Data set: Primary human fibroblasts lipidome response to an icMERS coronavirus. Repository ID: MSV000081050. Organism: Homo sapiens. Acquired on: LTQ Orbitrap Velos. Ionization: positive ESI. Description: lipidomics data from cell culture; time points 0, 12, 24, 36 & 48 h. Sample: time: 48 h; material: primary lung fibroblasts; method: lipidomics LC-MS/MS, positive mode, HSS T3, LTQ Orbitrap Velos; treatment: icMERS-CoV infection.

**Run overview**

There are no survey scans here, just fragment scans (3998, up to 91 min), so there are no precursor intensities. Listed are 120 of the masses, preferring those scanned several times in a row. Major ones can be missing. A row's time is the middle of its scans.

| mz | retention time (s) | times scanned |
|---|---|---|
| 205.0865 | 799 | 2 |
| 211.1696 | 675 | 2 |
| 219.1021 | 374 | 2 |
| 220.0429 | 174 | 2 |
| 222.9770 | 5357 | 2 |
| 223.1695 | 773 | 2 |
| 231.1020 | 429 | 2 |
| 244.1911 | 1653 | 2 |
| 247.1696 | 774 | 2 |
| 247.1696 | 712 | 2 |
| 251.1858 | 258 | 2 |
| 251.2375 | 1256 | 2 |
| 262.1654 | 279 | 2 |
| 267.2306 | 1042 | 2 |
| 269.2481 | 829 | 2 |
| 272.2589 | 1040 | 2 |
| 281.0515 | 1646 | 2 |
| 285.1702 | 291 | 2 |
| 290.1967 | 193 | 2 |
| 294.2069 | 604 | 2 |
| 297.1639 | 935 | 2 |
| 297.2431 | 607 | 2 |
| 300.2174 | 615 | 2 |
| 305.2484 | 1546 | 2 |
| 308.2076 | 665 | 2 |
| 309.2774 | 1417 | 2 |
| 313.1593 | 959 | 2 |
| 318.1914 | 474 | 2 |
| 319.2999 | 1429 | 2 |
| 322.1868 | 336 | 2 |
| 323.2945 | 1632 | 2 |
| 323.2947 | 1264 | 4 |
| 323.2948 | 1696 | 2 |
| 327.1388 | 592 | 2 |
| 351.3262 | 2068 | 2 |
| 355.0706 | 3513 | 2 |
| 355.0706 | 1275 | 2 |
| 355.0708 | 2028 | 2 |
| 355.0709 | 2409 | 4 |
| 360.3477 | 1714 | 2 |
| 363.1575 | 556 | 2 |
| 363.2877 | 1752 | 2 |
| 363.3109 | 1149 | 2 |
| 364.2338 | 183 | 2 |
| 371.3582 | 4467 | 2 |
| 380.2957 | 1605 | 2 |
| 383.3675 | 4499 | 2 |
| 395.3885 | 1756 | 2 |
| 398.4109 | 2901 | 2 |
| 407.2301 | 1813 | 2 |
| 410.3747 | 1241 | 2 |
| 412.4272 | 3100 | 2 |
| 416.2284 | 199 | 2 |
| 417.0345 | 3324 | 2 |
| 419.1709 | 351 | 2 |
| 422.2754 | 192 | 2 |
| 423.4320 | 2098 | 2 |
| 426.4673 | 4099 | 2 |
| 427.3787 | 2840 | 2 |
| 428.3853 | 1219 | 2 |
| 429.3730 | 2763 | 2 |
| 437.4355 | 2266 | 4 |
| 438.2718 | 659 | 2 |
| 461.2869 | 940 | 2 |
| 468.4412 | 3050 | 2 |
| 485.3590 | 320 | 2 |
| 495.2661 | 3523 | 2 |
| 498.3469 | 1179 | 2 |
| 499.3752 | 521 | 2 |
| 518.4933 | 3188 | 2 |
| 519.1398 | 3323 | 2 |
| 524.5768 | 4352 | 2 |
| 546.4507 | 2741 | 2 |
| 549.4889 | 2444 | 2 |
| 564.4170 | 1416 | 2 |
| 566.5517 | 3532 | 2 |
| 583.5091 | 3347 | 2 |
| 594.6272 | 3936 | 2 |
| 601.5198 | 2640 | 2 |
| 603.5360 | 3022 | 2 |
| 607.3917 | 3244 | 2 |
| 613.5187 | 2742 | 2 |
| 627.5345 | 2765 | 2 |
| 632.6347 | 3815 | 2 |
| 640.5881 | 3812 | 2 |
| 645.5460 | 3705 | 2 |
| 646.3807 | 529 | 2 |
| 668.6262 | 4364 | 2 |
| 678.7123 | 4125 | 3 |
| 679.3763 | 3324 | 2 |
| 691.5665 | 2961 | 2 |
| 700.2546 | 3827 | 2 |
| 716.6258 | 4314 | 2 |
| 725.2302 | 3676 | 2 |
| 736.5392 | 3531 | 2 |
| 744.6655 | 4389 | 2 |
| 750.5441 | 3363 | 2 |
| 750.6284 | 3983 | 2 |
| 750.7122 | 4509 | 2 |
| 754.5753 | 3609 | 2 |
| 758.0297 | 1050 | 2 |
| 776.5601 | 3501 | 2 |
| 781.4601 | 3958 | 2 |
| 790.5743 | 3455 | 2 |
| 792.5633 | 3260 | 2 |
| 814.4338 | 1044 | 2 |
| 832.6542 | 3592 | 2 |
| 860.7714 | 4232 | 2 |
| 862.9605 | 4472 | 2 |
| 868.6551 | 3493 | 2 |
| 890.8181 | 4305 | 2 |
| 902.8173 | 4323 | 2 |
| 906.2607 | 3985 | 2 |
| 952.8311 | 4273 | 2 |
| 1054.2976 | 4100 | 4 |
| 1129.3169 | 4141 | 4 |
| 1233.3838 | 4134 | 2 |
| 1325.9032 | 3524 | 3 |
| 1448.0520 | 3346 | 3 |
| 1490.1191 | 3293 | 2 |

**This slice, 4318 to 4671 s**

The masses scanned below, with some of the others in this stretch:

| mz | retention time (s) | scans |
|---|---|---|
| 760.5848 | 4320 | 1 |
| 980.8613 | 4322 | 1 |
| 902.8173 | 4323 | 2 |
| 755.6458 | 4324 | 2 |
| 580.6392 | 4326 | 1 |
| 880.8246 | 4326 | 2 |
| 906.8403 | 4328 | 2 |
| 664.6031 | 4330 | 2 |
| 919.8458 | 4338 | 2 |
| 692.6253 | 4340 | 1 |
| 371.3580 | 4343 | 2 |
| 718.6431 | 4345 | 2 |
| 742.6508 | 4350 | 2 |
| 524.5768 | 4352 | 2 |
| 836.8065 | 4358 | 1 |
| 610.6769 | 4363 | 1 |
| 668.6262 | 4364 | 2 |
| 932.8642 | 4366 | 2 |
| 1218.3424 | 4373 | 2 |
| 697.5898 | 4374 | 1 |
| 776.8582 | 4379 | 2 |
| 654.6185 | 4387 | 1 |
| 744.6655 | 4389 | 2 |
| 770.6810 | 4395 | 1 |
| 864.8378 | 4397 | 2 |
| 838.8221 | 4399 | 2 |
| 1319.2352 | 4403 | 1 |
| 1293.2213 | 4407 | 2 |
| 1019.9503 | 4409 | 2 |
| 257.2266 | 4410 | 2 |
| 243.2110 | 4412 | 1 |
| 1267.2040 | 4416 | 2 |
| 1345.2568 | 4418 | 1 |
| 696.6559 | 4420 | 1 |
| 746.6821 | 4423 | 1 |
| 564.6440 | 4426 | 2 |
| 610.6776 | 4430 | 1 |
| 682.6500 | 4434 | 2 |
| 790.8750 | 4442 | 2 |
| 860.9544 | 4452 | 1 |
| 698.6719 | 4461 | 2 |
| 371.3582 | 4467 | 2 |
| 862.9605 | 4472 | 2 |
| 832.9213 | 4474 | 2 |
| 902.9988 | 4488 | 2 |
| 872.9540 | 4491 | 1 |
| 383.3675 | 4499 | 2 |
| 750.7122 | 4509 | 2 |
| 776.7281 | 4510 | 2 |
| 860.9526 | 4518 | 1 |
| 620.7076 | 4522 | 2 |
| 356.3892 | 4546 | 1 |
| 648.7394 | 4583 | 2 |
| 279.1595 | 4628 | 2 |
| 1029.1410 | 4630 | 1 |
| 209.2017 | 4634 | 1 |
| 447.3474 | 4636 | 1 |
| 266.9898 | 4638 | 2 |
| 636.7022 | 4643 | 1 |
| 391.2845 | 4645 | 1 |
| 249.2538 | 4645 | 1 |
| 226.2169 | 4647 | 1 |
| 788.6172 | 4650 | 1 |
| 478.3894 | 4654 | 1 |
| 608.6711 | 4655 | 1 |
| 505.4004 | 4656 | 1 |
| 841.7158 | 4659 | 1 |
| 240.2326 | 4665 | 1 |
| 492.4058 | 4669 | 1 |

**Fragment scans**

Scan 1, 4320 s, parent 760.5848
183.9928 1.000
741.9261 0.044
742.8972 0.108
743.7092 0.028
Ion formula probably C42H83NO8P+. Estimated probability 0.86. Class: Glycerophospholipids.
Assigned peaks:
183.9928 C7H5O4P+•

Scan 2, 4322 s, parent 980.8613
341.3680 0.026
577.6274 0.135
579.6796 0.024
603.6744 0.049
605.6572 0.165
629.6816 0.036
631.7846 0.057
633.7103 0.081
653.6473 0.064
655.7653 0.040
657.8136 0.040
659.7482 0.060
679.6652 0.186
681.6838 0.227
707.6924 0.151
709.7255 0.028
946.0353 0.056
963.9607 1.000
Ion formula probably C63H114NO6+. A better scan would help confirm this. Some main peaks are unassigned, so the spectrum may be mixed.

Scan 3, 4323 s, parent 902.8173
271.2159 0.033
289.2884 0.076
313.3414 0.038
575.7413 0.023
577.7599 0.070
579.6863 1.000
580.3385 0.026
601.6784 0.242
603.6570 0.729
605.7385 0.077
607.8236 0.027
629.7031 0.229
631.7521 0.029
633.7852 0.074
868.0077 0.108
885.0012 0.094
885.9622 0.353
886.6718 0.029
Ion formula probably C57H108NO6+.

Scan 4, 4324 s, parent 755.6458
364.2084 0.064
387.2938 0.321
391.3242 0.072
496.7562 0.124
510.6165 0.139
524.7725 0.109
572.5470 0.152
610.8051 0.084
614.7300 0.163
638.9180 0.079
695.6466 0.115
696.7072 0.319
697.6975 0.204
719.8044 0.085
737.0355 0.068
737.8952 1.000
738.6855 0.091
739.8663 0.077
Ion formula probably C44H88N2O5P+. A better scan would help confirm this.

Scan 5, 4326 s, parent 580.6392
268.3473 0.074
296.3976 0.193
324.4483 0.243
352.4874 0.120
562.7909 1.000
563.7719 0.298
Likely inorganic or metal-containing ion. A better scan would help confirm this. Estimated probability 0.78.

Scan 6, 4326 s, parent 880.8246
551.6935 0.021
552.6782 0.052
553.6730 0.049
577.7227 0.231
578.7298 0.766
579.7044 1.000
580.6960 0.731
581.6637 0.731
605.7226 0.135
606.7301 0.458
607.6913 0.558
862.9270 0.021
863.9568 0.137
Ion formula probably C55H108NO6+. The selected precursor is its M+2 isotope peak.

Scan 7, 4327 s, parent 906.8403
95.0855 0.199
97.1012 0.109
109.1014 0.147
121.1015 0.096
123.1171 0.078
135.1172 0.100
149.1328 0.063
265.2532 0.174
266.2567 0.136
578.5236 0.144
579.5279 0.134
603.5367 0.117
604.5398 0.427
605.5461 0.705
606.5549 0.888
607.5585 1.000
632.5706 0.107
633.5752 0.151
The ion is C57H110NO6+. The selected precursor is its M+2 isotope peak.

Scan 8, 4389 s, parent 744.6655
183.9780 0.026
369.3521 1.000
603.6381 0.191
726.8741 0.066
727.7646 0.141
CE 24:5, C51H82O2, [M+NH4]+; cholesteryl ester by its class-specific fragments.
Assigned peaks:
369.3521 C27H45+

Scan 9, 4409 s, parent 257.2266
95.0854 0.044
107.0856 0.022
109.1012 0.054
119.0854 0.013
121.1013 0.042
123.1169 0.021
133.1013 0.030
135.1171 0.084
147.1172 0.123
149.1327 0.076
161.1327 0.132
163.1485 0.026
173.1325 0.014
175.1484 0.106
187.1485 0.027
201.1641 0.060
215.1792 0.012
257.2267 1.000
The ion is C19H29+. Estimated probability 1.00. Class: Steroids and steroid derivatives.
Assigned peaks:
257.2267 precursor
215.1792 C16H23+ (C3H6 lost)
201.1641 C15H21+ (C4H8 lost)
187.1485 C14H19+ (C5H10 lost)
175.1484 C13H19+ (C6H10 lost)
173.1325 C13H17+ (C6H12 lost)
163.1485 C12H19+ (C7H10 lost)
161.1327 C12H17+ (C7H12 lost)
149.1327 C11H17+
147.1172 C11H15+
135.1171 C10H15+
133.1013 C10H13+
123.1169 C9H15+
121.1013 C9H13+
119.0854 C9H11+
109.1012 C8H13+
107.0856 C8H11+
95.0854 C7H11+

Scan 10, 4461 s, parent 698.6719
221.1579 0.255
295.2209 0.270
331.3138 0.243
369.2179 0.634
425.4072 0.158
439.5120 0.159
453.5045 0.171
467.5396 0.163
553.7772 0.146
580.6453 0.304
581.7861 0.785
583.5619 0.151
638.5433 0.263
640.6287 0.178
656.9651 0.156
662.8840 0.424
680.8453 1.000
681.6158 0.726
Likely inorganic or metal-containing ion. Estimated probability 0.65.

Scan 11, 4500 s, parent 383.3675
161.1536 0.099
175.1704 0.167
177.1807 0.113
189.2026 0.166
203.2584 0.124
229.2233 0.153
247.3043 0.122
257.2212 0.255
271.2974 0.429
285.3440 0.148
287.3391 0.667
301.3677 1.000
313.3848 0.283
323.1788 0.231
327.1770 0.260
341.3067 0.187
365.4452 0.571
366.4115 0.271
The ion is C28H47+. A better scan would help confirm this. Some main peaks are unassigned, so the spectrum may be mixed.

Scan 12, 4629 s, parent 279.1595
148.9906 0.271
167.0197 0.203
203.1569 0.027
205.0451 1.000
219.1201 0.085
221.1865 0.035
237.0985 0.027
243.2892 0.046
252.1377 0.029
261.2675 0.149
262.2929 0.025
The ion is C16H23O4+. A better scan would help confirm this. Some main peaks are unassigned, so the spectrum may be mixed.

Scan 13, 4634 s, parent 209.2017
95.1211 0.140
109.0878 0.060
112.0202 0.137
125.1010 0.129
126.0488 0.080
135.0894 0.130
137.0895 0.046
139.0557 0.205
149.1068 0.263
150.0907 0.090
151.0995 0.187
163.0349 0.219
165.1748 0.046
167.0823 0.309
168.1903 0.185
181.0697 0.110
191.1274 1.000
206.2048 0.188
The ion is C13H25N2+. A better scan would help confirm this. Some main peaks are unassigned, so the spectrum may be mixed.

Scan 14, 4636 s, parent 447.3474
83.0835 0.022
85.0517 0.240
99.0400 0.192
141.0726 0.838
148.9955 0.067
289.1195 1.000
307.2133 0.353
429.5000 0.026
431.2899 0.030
Ion formula probably C28H47O4+. Another ion of the same compound would help confirm this. Some main peaks are unassigned, so the spectrum may be mixed.

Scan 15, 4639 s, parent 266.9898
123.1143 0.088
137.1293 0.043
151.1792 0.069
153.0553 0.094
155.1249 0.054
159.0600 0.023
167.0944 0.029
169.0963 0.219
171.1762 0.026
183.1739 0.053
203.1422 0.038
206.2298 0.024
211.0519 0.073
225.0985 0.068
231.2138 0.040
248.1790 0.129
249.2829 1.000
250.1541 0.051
Likely inorganic or metal-containing ion. A better scan would help confirm this. Estimated probability 0.78.

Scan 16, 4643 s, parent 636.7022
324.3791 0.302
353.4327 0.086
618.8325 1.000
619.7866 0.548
Ion formula probably C43H90NO+. A better scan would help confirm this.

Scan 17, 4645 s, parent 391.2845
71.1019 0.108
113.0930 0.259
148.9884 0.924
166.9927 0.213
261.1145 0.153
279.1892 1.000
Ion formula probably C24H39O4+. Some main peaks are unassigned, so the spectrum may be mixed.

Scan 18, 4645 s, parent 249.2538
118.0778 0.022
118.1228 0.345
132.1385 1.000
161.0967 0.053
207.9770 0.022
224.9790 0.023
Low-mass fragments fit 132.1385 C7H18NO+, 118.1228 C6H16NO+. No formula scored well. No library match.

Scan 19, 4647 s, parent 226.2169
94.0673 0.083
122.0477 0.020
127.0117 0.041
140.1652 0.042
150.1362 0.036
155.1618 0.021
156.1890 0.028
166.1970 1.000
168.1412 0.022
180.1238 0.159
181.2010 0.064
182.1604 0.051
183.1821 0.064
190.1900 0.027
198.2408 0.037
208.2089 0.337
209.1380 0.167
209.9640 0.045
The ion is C14H28NO+. A better scan would help confirm this. Some main peaks are unassigned, so the spectrum may be mixed.

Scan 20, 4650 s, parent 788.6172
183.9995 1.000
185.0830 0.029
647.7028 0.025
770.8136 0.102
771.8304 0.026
Ion formula probably C44H87NO8P+. A better scan would help confirm this.

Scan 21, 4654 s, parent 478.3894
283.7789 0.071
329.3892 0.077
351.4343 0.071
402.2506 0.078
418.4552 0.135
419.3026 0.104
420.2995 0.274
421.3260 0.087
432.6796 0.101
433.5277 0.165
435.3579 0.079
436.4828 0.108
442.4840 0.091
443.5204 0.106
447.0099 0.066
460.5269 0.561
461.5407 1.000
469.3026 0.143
Ion formula probably C29H52NO4+. Some main peaks are unassigned, so the spectrum may be mixed.

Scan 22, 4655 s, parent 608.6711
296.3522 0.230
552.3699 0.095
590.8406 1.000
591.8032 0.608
Ion formula probably C41H86NO+. A better scan would help confirm this.

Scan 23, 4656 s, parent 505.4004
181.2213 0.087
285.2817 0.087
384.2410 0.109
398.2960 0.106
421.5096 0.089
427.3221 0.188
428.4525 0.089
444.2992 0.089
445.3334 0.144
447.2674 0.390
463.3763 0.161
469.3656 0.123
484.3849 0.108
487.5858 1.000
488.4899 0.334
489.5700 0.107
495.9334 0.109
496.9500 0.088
Ion formula probably C30H53N2O4+. A better scan would help confirm this. Some main peaks are unassigned, so the spectrum may be mixed.

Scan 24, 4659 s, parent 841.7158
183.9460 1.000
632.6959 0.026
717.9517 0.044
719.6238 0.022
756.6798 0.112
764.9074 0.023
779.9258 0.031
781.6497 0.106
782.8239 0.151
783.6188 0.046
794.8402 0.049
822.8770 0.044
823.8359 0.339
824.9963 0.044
Ion formula probably C49H98N2O6P+. A better scan would help confirm this. Some main peaks are unassigned, so the spectrum may be mixed.

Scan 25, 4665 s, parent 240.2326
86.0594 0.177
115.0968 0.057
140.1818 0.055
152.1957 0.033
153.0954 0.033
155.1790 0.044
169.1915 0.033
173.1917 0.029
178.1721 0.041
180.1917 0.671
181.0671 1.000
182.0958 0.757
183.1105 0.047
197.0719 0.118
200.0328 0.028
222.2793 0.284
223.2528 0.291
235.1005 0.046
The ion is C15H30NO+. A better scan would help confirm this. Some main peaks are unassigned, so the spectrum may be mixed.

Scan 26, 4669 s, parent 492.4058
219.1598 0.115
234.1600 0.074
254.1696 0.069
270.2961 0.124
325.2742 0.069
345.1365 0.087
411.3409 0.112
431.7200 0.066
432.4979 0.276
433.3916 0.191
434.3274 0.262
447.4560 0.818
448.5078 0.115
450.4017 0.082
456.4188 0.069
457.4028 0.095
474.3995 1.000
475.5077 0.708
Ion formula probably C30H54NO4+. Some main peaks are unassigned, so the spectrum may be mixed.

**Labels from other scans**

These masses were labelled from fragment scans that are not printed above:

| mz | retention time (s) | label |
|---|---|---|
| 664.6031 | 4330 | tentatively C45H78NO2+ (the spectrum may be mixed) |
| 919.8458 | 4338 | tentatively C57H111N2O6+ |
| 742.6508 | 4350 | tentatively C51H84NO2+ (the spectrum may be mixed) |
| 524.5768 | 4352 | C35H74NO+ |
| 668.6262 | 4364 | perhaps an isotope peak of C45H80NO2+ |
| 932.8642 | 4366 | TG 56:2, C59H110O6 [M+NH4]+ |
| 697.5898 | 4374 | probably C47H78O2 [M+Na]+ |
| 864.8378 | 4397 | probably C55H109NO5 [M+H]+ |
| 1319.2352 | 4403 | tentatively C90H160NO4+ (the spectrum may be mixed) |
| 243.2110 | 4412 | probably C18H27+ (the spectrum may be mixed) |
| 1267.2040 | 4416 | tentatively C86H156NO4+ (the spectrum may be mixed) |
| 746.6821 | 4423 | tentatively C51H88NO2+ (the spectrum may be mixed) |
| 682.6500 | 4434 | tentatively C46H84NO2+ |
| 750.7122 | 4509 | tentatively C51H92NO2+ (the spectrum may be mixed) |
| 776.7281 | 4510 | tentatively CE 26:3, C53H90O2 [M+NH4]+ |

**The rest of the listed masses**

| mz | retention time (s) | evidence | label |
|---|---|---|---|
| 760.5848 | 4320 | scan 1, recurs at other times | tentatively C42H83NO8P+ (perhaps background, or a peak's tail) |
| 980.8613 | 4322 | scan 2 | tentatively C63H114NO6+ (the spectrum may be mixed) |
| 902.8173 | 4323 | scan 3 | tentatively C57H108NO6+ |
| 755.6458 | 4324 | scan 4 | tentatively C44H88N2O5P+ |
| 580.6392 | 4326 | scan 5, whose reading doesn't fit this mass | unknown |
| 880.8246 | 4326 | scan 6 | perhaps an isotope peak of C55H108NO6+ |
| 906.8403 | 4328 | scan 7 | perhaps an isotope peak of C57H110NO6+ |
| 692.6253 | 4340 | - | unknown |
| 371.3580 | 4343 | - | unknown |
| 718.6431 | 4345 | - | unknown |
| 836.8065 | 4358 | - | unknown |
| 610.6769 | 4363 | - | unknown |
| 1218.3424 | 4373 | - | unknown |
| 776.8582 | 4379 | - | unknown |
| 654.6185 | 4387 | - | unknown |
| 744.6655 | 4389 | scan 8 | CE 24:5, C51H82O2 [M+NH4]+ |
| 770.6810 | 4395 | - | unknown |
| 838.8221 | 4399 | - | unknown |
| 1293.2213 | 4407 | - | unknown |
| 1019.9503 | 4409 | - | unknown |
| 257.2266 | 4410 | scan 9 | C19H29+ |
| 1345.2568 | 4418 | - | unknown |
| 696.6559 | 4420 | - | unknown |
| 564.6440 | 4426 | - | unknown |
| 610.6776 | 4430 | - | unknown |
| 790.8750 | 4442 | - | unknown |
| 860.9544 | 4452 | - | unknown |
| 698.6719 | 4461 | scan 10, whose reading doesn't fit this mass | unknown |
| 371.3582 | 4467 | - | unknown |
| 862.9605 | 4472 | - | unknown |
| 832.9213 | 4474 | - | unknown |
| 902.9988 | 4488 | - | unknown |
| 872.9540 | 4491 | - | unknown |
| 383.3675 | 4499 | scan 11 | probably C28H47+ (the spectrum may be mixed) |
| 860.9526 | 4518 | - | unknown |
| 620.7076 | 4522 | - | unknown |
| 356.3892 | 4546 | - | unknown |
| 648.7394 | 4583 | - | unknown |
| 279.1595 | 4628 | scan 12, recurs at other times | probably C16H23O4+ (the spectrum may be mixed) (perhaps background, or a peak's tail) |
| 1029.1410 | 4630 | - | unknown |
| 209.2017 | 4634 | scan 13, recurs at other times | probably C13H25N2+ (the spectrum may be mixed) (perhaps background, or a peak's tail) |
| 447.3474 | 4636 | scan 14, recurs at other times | tentatively C28H47O4+ (the spectrum may be mixed) (perhaps background, or a peak's tail) |
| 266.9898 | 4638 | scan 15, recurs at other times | probably an inorganic or metal-containing ion (perhaps background, or a peak's tail) |
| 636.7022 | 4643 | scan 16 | tentatively C43H90NO+ |
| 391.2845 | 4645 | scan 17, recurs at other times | tentatively C24H39O4+ (the spectrum may be mixed) (perhaps background, or a peak's tail) |
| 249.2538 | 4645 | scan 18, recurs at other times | unknown (perhaps background, or a peak's tail) |
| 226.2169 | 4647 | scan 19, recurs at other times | probably C14H28NO+ (the spectrum may be mixed) (perhaps background, or a peak's tail) |
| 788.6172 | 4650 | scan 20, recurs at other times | tentatively C44H87NO8P+ (perhaps background, or a peak's tail) |
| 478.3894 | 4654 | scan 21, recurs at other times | tentatively C29H52NO4+ (the spectrum may be mixed) (perhaps background, or a peak's tail) |
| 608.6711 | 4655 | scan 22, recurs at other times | tentatively C41H86NO+ (perhaps background, or a peak's tail) |
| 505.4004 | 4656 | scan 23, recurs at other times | tentatively C30H53N2O4+ (the spectrum may be mixed) (perhaps background, or a peak's tail) |
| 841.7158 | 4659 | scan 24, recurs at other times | tentatively C49H98N2O6P+ (the spectrum may be mixed) (perhaps background, or a peak's tail) |
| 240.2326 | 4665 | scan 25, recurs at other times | probably C15H30NO+ (the spectrum may be mixed) (perhaps background, or a peak's tail) |
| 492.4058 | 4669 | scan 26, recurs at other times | tentatively C30H54NO4+ (the spectrum may be mixed) (perhaps background, or a peak's tail) |